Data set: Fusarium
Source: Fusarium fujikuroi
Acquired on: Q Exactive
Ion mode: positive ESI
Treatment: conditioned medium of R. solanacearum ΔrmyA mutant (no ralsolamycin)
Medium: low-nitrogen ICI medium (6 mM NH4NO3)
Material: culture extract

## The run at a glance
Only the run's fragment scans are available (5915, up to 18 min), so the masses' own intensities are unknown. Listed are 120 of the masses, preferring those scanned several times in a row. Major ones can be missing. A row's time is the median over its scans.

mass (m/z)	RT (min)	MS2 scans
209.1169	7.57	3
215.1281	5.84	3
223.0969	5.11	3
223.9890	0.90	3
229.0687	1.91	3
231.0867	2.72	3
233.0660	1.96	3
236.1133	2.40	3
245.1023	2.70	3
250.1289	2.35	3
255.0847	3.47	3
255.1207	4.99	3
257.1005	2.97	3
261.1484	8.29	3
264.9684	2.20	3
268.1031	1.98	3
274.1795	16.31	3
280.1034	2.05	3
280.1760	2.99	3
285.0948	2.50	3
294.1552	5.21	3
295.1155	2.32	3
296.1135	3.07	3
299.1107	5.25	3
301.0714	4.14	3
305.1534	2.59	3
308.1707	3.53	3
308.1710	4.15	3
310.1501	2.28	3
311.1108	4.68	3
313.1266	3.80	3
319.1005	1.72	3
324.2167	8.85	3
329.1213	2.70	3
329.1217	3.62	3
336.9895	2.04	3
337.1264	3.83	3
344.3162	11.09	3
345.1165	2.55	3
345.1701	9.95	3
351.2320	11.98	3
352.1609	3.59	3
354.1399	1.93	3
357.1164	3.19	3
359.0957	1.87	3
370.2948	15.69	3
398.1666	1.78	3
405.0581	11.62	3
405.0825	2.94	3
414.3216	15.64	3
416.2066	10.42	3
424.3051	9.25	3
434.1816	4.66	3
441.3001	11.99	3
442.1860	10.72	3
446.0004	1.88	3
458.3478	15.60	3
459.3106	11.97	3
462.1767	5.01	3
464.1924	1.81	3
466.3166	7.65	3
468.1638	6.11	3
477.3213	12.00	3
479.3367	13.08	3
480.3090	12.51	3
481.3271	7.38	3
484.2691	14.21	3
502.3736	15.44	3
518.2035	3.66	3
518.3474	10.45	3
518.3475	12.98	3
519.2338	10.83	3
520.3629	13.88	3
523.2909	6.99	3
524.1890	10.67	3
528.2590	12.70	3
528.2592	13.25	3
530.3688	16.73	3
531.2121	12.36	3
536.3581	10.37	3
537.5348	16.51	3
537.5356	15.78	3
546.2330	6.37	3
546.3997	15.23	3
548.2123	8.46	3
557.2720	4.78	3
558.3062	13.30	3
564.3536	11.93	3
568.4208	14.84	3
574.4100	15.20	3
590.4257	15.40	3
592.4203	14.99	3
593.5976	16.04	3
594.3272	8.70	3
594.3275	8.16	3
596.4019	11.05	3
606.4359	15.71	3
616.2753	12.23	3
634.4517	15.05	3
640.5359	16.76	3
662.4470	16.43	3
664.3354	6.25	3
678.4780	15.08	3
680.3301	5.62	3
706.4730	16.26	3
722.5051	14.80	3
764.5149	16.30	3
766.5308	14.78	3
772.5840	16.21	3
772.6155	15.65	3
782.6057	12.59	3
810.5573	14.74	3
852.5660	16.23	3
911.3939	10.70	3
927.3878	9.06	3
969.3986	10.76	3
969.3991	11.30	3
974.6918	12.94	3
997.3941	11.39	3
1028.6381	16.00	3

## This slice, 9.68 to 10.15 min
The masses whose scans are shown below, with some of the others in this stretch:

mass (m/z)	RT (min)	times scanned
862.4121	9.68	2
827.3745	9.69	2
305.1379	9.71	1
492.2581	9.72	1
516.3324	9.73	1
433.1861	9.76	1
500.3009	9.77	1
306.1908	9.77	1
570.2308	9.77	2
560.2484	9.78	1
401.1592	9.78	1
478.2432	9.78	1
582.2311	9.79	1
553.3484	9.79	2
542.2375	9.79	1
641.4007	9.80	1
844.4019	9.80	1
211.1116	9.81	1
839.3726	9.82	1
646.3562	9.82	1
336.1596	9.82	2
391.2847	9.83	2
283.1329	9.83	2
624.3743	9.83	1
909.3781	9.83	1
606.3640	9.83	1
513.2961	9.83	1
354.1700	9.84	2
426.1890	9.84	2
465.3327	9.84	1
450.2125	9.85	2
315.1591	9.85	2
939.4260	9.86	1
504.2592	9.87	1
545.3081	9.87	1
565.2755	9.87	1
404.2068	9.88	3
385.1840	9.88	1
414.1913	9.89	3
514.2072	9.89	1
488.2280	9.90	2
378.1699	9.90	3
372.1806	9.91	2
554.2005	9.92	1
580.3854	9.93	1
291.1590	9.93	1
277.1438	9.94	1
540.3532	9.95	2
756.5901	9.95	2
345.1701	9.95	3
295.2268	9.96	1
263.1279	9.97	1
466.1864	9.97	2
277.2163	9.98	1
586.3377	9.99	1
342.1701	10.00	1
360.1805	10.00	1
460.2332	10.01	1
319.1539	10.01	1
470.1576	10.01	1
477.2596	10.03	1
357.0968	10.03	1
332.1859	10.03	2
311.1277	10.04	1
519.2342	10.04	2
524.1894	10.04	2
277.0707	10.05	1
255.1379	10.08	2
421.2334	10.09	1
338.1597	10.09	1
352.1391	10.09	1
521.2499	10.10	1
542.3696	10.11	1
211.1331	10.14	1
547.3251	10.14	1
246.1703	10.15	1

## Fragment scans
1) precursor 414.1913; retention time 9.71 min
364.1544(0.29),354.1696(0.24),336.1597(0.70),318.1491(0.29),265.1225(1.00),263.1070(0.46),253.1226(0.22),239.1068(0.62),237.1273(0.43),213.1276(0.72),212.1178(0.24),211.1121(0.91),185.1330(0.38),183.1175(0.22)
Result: C23H28NO6+; most likely C23H27NO6 as [M+H]+. No structure assigned.
Assigned peaks:
  364.1544 C22H22NO4+
  336.1597 C21H22NO3+ (loss of C2H6O3)
  318.1491 C21H20NO2+
  265.1225 C18H17O2+
  263.1070 C18H15O2+
  253.1226 C17H17O2+
  239.1068 C16H15O2+
  237.1273 C17H17O+
  213.1276 C15H17O+
  211.1121 C15H15O+
  185.1330 C14H17+
  183.1175 C14H15+

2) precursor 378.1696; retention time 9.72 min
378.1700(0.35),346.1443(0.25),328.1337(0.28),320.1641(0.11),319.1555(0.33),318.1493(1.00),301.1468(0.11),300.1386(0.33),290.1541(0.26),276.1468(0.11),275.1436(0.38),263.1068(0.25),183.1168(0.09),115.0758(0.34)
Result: Ion formula C23H24NO4+; adduct and structure open. Another ion of the same compound would help confirm this.
Assigned peaks:
  378.1700 precursor
  346.1443 C22H20NO3+ (loss of CH4O)
  328.1337 C22H18NO2+
  318.1493 C21H20NO2+ (loss of C2H4O2)
  301.1468 C21H19NO+•
  300.1386 C21H18NO+ (loss of C2H6O3)
  290.1541 C20H20NO+ (loss of C3H4O3)
  275.1436 C20H19O+
  263.1068 C18H15O2+
  183.1168 C14H15+
  115.0758 C6H11O2+

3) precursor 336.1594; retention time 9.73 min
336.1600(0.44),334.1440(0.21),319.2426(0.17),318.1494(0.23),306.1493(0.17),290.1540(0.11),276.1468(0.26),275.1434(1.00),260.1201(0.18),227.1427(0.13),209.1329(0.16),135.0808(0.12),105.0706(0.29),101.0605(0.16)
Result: Best ion formula, uncertain: C21H22NO3+.
Assigned peaks:
  336.1600 precursor
  318.1494 C21H20NO2+ (loss of H2O)
  306.1493 C20H20NO2+ (loss of CH2O)
  290.1540 C20H20NO+ (loss of CH2O2)
  275.1434 C20H19O+ (loss of CH3NO2)
  260.1201 C19H16O+•
  209.1329 C16H17+
  135.0808 C9H11O+
  105.0706 C8H9+
  101.0605 C5H9O2+

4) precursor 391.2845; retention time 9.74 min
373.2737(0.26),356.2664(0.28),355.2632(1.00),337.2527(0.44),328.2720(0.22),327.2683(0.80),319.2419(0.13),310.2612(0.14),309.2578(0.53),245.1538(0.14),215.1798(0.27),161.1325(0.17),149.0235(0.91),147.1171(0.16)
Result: Formula C24H38O4, ion [M+H]+. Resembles 12-Ketolithocholic acid (CC(CCC(=O)O)C1CCC2C3CCC4CC(O)CCC4(C)C3CC(=O)C12C) but not peak for peak; possibly an isomer. (Steroids and steroid derivatives).
Assigned peaks:
  373.2737 C24H37O3+ (loss of H2O)
  355.2632 C24H35O2+ (loss of 2 H2O)
  337.2527 C24H33O+ (loss of 3 H2O)
  327.2683 C23H35O+ (loss of CH2O2 + H2O)
  319.2419 C24H31+
  309.2578 C23H33+
  245.1538 C16H21O2+
  215.1798 C16H23+
  161.1325 C12H17+
  147.1171 C11H15+

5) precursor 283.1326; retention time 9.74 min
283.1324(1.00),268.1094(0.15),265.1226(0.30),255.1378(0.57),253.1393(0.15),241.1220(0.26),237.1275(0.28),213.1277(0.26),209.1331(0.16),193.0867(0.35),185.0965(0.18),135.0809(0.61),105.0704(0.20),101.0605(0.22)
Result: Ion formula C18H19O3+; adduct and structure open.
Assigned peaks:
  283.1324 precursor
  268.1094 C17H16O3+•
  265.1226 C18H17O2+ (loss of H2O)
  255.1378 C17H19O2+ (loss of CO)
  237.1275 C17H17O+ (loss of CH2O2)
  213.1277 C15H17O+ (loss of C3H2O2)
  209.1331 C16H17+ (loss of C2H2O3)
  193.0867 C11H13O3+ (loss of C7H6)
  185.0965 C13H13O+ (loss of C5H6O2)
  135.0809 C9H11O+
  105.0704 C8H9+
  101.0605 C5H9O2+

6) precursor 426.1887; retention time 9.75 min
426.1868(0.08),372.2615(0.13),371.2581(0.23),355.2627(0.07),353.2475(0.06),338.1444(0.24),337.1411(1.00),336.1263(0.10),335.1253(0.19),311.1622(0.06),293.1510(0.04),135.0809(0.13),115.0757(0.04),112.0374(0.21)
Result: C22H29NNaO6+; most likely C22H29NO6 as [M+Na]+. No structure assigned. This scan alone may not settle the call.
Assigned peaks:
  426.1868 precursor
  337.1411 C19H22NaO4+ (loss of C3H7NO2)
  335.1253 C19H20NaO4+ (loss of C3H9NO2)
  311.1622 C18H24NaO3+
  135.0809 C9H11O+
  112.0374 C3H7NNaO2+

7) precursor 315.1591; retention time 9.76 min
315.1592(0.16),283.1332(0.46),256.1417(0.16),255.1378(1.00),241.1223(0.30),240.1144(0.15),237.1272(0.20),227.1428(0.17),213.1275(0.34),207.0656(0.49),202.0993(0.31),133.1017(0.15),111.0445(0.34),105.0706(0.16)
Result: Ion formula C19H23O4+; adduct and structure open.
Assigned peaks:
  315.1592 precursor
  283.1332 C18H19O3+ (loss of CH4O)
  255.1378 C17H19O2+ (loss of C2H4O2)
  241.1223 C16H17O2+ (loss of C3H6O2)
  240.1144 C16H16O2+•
  213.1275 C15H17O+
  207.0656 C11H11O4+
  202.0993 C13H14O2+•
  133.1017 C10H13+
  111.0445 C6H7O2+
  105.0706 C8H9+

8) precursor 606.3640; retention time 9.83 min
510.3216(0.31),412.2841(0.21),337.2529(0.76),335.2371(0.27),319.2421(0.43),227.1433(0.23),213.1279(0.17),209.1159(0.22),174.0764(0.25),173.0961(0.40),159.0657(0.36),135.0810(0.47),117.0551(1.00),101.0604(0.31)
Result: Ion formula C33H52NO9+; adduct and structure open. Class: Steroids and steroid derivatives.
Assigned peaks:
  510.3216 C31H44NO5+
  412.2841 C23H40O6+•
  337.2529 C24H33O+
  335.2371 C24H31O+
  319.2421 C24H31+
  227.1433 C16H19O+
  213.1279 C15H17O+
  174.0764 C7H12NO4+
  173.0961 C12H13O+
  159.0657 C7H11O4+
  135.0810 C9H11O+
  117.0551 C5H9O3+
  101.0604 C5H9O2+

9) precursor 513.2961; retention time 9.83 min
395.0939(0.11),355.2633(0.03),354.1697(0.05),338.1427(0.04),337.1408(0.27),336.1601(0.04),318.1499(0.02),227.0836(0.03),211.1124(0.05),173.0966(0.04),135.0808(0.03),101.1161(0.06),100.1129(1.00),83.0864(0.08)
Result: By mass alone: 100.1129 C6H14N+, 83.0864 C6H11+.

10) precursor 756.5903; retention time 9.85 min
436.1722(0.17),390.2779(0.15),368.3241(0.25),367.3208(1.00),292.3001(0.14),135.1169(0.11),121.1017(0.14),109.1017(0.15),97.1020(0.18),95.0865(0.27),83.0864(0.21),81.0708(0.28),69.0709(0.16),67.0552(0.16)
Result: C43H83NO7P+; most likely C43H82NO7P as [M+H]+. No structure assigned. Class: Glycerophospholipids.
Assigned peaks:
  390.2779 C20H41NO4P+
  367.3208 C23H43O3+
  292.3001 C20H38N+
  135.1169 C10H15+
  121.1017 C9H13+
  109.1017 C8H13+
  97.1020 C7H13+
  95.0865 C7H11+
  83.0864 C6H11+
  81.0708 C6H9+
  69.0709 C5H9+
  67.0552 C5H7+

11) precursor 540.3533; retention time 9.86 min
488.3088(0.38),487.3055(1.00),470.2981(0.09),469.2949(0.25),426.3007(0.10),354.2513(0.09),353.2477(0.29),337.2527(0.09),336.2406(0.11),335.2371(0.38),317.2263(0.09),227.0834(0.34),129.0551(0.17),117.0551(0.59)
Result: C29H50NO8+; most likely C29H46O8 as [M+NH4]+. No structure assigned. Class: Steroids and steroid derivatives.
Assigned peaks:
  487.3055 C29H43O6+ (loss of 2 H2O + NH3)
  469.2949 C29H41O5+
  426.3007 C27H40NO3+
  129.0551 C6H9O3+
  117.0551 C5H9O3+

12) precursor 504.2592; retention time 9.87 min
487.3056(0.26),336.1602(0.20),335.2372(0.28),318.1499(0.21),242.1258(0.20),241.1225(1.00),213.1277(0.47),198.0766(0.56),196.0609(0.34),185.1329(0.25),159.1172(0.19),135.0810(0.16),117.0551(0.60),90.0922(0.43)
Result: C27H38NO8+; most likely C27H37NO8 as [M+H]+. No structure assigned.
Assigned peaks:
  335.2372 C24H31O+
  241.1225 C16H17O2+
  213.1277 C15H17O+
  198.0766 C9H12NO4+
  196.0609 C9H10NO4+
  185.1329 C14H17+
  159.1172 C12H15+
  135.0810 C9H11O+
  117.0551 C5H9O3+
  90.0922 C4H12NO+

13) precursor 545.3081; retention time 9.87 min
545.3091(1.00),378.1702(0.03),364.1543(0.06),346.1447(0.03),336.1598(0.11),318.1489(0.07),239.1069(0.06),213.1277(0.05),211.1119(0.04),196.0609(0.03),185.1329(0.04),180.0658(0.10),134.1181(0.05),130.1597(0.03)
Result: Elutes with scan 11, and the two masses fit one molecule, C29H46O8, as [M+NH4]+ there and [M+Na]+ here. So this ion is probably C29H46NaO8+.

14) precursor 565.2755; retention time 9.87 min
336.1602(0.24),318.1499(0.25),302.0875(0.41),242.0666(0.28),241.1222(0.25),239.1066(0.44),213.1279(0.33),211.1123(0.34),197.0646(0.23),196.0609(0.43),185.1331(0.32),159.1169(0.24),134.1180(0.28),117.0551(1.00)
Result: Best ion formula, uncertain: C28H41N2O10+. Another ion of the same compound would help confirm this.
Assigned peaks:
  302.0875 C12H16NO8+
  242.0666 C10H12NO6+
  241.1222 C16H17O2+
  239.1066 C16H15O2+
  213.1279 C15H17O+
  211.1123 C15H15O+
  196.0609 C9H10NO4+
  185.1331 C14H17+
  159.1169 C12H15+
  134.1180 C6H16NO2+
  117.0551 C5H9O3+

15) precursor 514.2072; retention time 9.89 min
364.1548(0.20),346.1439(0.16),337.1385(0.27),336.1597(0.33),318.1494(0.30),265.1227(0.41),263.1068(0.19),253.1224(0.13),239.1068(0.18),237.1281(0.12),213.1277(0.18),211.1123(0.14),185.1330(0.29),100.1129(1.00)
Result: Precursor ion composition C27H32NO9+; no structure assigned.
Assigned peaks:
  364.1548 C22H22NO4+
  346.1439 C22H20NO3+
  336.1597 C21H22NO3+
  318.1494 C21H20NO2+
  265.1227 C18H17O2+
  263.1068 C18H15O2+
  253.1224 C17H17O2+
  239.1068 C16H15O2+
  237.1281 C17H17O+
  213.1277 C15H17O+
  211.1123 C15H15O+
  185.1330 C14H17+
  100.1129 C6H14N+

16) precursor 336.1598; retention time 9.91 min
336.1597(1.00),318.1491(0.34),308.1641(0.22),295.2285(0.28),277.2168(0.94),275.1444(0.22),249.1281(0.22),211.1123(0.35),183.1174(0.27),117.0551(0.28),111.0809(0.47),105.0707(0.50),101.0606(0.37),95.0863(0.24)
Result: Best ion formula, uncertain: C21H22NO3+. This scan alone may not settle the call.
Assigned peaks:
  336.1597 precursor
  318.1491 C21H20NO2+ (loss of H2O)
  275.1444 C20H19O+ (loss of CH3NO2)
  249.1281 C18H17O+ (loss of C3H5NO2)
  211.1123 C15H15O+
  183.1174 C14H15+
  117.0551 C5H9O3+
  111.0809 C7H11O+
  105.0707 C8H9+
  101.0606 C5H9O2+
  95.0863 C7H11+

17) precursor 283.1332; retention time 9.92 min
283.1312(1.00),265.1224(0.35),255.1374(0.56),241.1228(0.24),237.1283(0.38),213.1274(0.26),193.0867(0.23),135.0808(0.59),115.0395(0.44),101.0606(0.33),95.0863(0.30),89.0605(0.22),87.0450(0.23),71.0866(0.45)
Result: Neutral losses: C2H2O to 241.1228, CH2O2 to 237.1283. By mass alone: 135.0808 C9H11O+, 101.0606 C5H9O2+, 95.0863 C7H11+, 89.0605 C4H9O2+, 87.0450 C4H7O2+.

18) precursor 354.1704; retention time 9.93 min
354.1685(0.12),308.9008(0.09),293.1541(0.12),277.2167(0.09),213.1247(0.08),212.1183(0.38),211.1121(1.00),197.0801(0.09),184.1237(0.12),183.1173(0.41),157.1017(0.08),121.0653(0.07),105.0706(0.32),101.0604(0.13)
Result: Best ion formula, uncertain: C21H24NO4+. May be an in-source fragment.
Assigned peaks:
  354.1685 precursor
  293.1541 C20H21O2+ (loss of CH3NO2)
  211.1121 C15H15O+
  183.1173 C14H15+
  157.1017 C12H13+
  121.0653 C8H9O+
  105.0706 C8H9+
  101.0604 C5H9O2+

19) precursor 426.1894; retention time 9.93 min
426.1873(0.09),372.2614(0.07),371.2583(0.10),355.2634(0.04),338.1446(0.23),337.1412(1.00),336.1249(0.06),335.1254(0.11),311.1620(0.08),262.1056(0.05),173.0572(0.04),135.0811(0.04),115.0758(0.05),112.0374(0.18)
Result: C22H29NNaO6+; most likely C22H29NO6 as [M+Na]+. No structure assigned. This scan alone may not settle the call.
Assigned peaks:
  426.1873 precursor
  337.1412 C19H22NaO4+ (loss of C3H7NO2)
  335.1254 C19H20NaO4+ (loss of C3H9NO2)
  311.1620 C18H24NaO3+
  262.1056 C12H17NNaO4+
  115.0758 C6H11O2+
  112.0374 C3H7NNaO2+

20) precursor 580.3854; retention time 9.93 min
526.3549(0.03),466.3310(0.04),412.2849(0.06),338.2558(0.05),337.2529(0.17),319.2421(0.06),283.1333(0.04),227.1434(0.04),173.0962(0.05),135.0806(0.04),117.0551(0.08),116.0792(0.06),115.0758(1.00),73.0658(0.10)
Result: Best ion formula, uncertain: C32H54NO8+. Another ion of the same compound would help confirm this.
Assigned peaks:
  283.1333 C18H19O3+
  227.1434 C16H19O+
  173.0962 C12H13O+
  135.0806 C9H11O+
  117.0551 C5H9O3+
  115.0758 C6H11O2+
  73.0658 C4H9O+

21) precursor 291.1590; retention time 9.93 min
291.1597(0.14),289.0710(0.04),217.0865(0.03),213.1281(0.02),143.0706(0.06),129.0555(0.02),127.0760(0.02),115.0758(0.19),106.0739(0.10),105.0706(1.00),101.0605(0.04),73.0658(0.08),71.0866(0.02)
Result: Ion formula C17H23O4+; adduct and structure open.
Assigned peaks:
  291.1597 precursor
  143.0706 C7H11O3+
  115.0758 C6H11O2+
  105.0706 C8H9+
  73.0658 C4H9O+

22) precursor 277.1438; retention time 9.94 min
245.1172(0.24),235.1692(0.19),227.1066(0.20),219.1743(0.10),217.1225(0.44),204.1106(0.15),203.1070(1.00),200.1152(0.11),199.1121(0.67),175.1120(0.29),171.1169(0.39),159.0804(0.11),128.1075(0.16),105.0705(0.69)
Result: C16H21O4+; most likely C16H20O4 as [M+H]+. No structure assigned.
Assigned peaks:
  245.1172 C15H17O3+ (loss of CH4O)
  227.1066 C15H15O2+
  217.1225 C14H17O2+ (loss of C2H4O2)
  203.1070 C13H15O2+ (loss of C3H6O2)
  199.1121 C14H15O+ (loss of C2H6O3)
  175.1120 C12H15O+
  171.1169 C13H15+
  159.0804 C11H11O+
  105.0705 C8H9+

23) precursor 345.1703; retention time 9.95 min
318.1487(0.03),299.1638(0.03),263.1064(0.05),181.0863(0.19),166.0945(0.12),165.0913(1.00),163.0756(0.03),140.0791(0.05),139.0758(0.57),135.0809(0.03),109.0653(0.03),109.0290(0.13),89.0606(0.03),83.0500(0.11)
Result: C20H25O5+; most likely C20H24O5 as [M+H]+. No structure assigned.
Assigned peaks:
  181.0863 C10H13O3+
  165.0913 C10H13O2+
  139.0758 C8H11O2+
  109.0290 C6H5O2+
  83.0500 C5H7O+

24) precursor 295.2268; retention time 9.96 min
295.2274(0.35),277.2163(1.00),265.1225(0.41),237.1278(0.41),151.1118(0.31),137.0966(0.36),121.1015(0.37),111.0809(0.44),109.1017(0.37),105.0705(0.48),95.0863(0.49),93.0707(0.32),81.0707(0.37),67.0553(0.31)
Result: Ion formula C18H31O3+; adduct and structure open.
Assigned peaks:
  295.2274 precursor
  277.2163 C18H29O2+ (loss of H2O)
  151.1118 C10H15O+
  137.0966 C9H13O+
  121.1015 C9H13+
  111.0809 C7H11O+
  109.1017 C8H13+
  105.0705 C8H9+
  95.0863 C7H11+
  93.0707 C7H9+
  81.0707 C6H9+
  67.0553 C5H7+

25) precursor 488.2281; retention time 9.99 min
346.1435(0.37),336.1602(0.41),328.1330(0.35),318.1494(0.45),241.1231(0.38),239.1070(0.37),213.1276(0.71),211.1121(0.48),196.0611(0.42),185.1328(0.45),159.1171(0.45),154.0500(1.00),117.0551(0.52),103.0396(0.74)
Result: C26H34NO8+; most likely C26H33NO8 as [M+H]+. No structure assigned.
Assigned peaks:
  346.1435 C19H22O6+•
  336.1602 C21H22NO3+
  328.1330 C19H20O5+•
  241.1231 C16H17O2+
  239.1070 C16H15O2+
  213.1276 C15H17O+
  211.1121 C15H15O+
  196.0611 C9H10NO4+
  185.1328 C14H17+
  159.1171 C12H15+
  154.0500 C7H8NO3+
  117.0551 C5H9O3+
  103.0396 C4H7O3+

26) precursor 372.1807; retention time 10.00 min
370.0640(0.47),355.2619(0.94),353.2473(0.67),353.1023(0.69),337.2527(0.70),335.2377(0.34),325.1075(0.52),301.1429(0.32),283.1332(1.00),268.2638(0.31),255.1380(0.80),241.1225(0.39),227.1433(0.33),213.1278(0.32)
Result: No confident match or formula.

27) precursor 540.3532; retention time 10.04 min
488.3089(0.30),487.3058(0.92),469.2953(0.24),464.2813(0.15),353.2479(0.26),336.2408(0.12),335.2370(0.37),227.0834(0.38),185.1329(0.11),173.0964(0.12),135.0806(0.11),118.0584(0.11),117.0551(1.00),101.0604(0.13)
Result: C29H50NO8+; most likely C29H46O8 as [M+NH4]+. No structure assigned.
Assigned peaks:
  487.3058 C29H43O6+ (loss of 2 H2O + NH3)
  469.2953 C29H41O5+
  185.1329 C14H17+
  173.0964 C12H13O+
  135.0806 C9H11O+
  117.0551 C5H9O3+
  101.0604 C5H9O2+

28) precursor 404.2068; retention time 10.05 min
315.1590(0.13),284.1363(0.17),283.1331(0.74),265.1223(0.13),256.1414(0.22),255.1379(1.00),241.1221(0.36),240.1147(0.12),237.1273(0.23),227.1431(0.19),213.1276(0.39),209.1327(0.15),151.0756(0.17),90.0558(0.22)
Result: C22H30NO6+; most likely C22H29NO6 as [M+H]+. No structure assigned.
Assigned peaks:
  315.1590 C19H23O4+ (loss of C3H7NO2)
  283.1331 C18H19O3+
  255.1379 C17H19O2+
  241.1221 C16H17O2+
  240.1147 C16H16O2+•
  237.1273 C17H17O+
  227.1431 C16H19O+
  213.1276 C15H17O+
  209.1327 C16H17+
  151.0756 C9H11O2+
  90.0558 C3H8NO2+

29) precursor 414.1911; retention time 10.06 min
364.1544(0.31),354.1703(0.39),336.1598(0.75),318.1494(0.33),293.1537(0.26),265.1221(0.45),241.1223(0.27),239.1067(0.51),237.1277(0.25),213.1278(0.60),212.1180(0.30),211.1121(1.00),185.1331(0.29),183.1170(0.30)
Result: C23H28NO6+; most likely C23H27NO6 as [M+H]+. No structure assigned.
Assigned peaks:
  364.1544 C22H22NO4+
  354.1703 C21H24NO4+ (loss of C2H4O2)
  336.1598 C21H22NO3+ (loss of C2H6O3)
  318.1494 C21H20NO2+
  293.1537 C20H21O2+
  241.1223 C16H17O2+
  239.1067 C16H15O2+
  237.1277 C17H17O+
  213.1278 C15H17O+
  211.1121 C15H15O+
  185.1331 C14H17+
  183.1170 C14H15+

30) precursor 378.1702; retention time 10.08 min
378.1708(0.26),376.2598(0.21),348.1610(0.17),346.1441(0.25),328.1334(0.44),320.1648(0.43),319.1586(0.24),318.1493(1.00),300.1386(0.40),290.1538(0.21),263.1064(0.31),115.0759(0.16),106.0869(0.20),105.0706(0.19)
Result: Best ion formula, uncertain: C23H24NO4+.
Assigned peaks:
  378.1708 precursor
  348.1610 C22H22NO3+ (loss of CH2O)
  346.1441 C22H20NO3+ (loss of CH4O)
  328.1334 C22H18NO2+
  320.1648 C21H22NO2+ (loss of C2H2O2)
  319.1586 C21H21NO2+•
  318.1493 C21H20NO2+ (loss of C2H4O2)
  300.1386 C21H18NO+ (loss of C2H6O3)
  290.1538 C20H20NO+ (loss of C3H4O3)
  115.0759 C6H11O2+
  106.0869 C4H12NO2+
  105.0706 C8H9+

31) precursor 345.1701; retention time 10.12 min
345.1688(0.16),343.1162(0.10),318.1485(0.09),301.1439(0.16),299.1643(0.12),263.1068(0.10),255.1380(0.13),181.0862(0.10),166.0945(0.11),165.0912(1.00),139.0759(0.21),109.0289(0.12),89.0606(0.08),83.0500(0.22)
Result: C20H25O5+; most likely C20H24O5 as [M+H]+. No structure assigned.
Assigned peaks:
  345.1688 precursor
  301.1439 C18H21O4+ (loss of C2H4O)
  299.1643 C19H23O3+ (loss of CH2O2)
  263.1068 C18H15O2+
  255.1380 C17H19O2+ (loss of C3H6O3)
  181.0862 C10H13O3+
  165.0912 C10H13O2+
  139.0759 C8H11O2+
  109.0289 C6H5O2+
  83.0500 C5H7O+

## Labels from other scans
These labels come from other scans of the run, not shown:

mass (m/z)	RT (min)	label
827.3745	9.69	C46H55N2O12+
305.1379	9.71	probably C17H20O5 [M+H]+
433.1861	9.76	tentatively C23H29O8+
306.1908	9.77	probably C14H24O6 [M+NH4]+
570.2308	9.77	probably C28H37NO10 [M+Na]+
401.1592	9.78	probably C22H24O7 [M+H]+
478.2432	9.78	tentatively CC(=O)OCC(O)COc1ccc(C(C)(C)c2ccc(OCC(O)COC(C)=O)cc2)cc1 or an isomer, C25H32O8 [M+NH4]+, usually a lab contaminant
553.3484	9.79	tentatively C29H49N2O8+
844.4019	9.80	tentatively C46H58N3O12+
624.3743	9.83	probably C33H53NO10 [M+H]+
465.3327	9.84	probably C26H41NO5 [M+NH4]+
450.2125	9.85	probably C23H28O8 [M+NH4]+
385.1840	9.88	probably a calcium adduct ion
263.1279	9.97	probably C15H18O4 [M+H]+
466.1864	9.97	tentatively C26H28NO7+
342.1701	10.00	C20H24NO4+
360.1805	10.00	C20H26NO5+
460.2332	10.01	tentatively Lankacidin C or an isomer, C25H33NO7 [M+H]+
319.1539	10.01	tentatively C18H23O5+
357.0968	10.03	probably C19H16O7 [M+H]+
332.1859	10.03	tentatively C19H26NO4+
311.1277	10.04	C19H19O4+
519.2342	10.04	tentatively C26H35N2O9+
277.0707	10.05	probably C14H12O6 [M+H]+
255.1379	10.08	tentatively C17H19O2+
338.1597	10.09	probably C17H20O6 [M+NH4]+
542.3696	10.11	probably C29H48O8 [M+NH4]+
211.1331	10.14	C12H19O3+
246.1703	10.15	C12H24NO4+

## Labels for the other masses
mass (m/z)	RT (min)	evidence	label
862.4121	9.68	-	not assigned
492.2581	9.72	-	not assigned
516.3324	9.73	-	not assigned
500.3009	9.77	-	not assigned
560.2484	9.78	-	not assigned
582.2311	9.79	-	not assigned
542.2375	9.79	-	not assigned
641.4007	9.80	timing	probably [M+NH4]+ of the molecule that gives 624.3743 (C33H53NO10)
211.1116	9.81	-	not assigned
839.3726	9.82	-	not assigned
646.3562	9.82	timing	probably [M+Na]+ of the molecule that gives 624.3743 (C33H53NO10)
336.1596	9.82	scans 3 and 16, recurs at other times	tentatively C21H22NO3+ (perhaps background, or a peak's tail)
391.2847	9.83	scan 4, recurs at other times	tentatively 12-Ketolithocholic acid or an isomer, C24H38O4 [M+H]+ (perhaps background, or a peak's tail)
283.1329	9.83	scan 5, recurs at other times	C18H19O3+ (perhaps background, or a peak's tail)
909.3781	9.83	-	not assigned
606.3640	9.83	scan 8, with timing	probably [M+H-H2O]+ of the molecule that gives 624.3743 (C33H53NO10)
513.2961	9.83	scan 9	not assigned
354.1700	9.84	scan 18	tentatively C21H24NO4+
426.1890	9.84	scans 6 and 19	probably C22H29NO6 [M+Na]+
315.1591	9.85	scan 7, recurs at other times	C19H23O4+ (perhaps background, or a peak's tail)
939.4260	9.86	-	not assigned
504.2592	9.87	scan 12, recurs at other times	probably C27H37NO8 [M+H]+ (perhaps background, or a peak's tail)
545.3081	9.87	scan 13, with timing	probably [M+Na]+ of the molecule that gives 540.3532 (C29H46O8)
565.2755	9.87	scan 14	tentatively C28H41N2O10+
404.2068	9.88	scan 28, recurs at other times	probably C22H29NO6 [M+H]+ (perhaps background, or a peak's tail)
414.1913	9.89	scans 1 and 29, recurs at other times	probably C23H27NO6 [M+H]+ (perhaps background, or a peak's tail)
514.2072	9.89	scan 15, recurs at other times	C27H32NO9+ (perhaps background, or a peak's tail)
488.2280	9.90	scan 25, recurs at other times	probably C26H33NO8 [M+H]+ (perhaps background, or a peak's tail)
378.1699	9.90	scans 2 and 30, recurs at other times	probably C23H24NO4+ (perhaps background, or a peak's tail)
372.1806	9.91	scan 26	not assigned
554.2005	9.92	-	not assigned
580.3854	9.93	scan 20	tentatively C32H54NO8+
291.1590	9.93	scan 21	C17H23O4+
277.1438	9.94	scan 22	probably C16H20O4 [M+H]+
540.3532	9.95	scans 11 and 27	probably C29H46O8 [M+NH4]+
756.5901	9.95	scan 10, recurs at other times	probably C43H82NO7P [M+H]+ (perhaps background, or a peak's tail)
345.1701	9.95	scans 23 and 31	probably C20H24O5 [M+H]+
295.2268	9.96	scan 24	C18H31O3+
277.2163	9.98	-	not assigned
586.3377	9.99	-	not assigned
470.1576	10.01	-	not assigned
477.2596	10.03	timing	probably [M+NH4]+ of the molecule that gives 460.2332 (tentatively Lankacidin C or an isomer)
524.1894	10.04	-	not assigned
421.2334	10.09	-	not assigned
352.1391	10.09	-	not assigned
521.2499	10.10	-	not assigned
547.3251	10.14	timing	probably [M+Na]+ of the molecule that gives 542.3696 (C29H48O8)

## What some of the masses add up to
- At 9.83 min, 4 masses probably come from one molecule, C33H53NO10: 624.3743 [M+H]+, 646.3562 [M+Na]+, 641.4007 [M+NH4]+ and 606.3640 [M+H-H2O]+.
- At 9.95 min, 2 masses probably come from one molecule, C29H46O8: 540.3532 [M+NH4]+ and 545.3081 [M+Na]+.
- At 10.01 min, 2 masses probably come from one molecule, tentatively Lankacidin C or an isomer (C25H33NO7): 460.2332 [M+H]+ and 477.2596 [M+NH4]+.
- At 10.11 min, 2 masses probably come from one molecule, C29H48O8: 542.3696 [M+NH4]+ and 547.3251 [M+Na]+.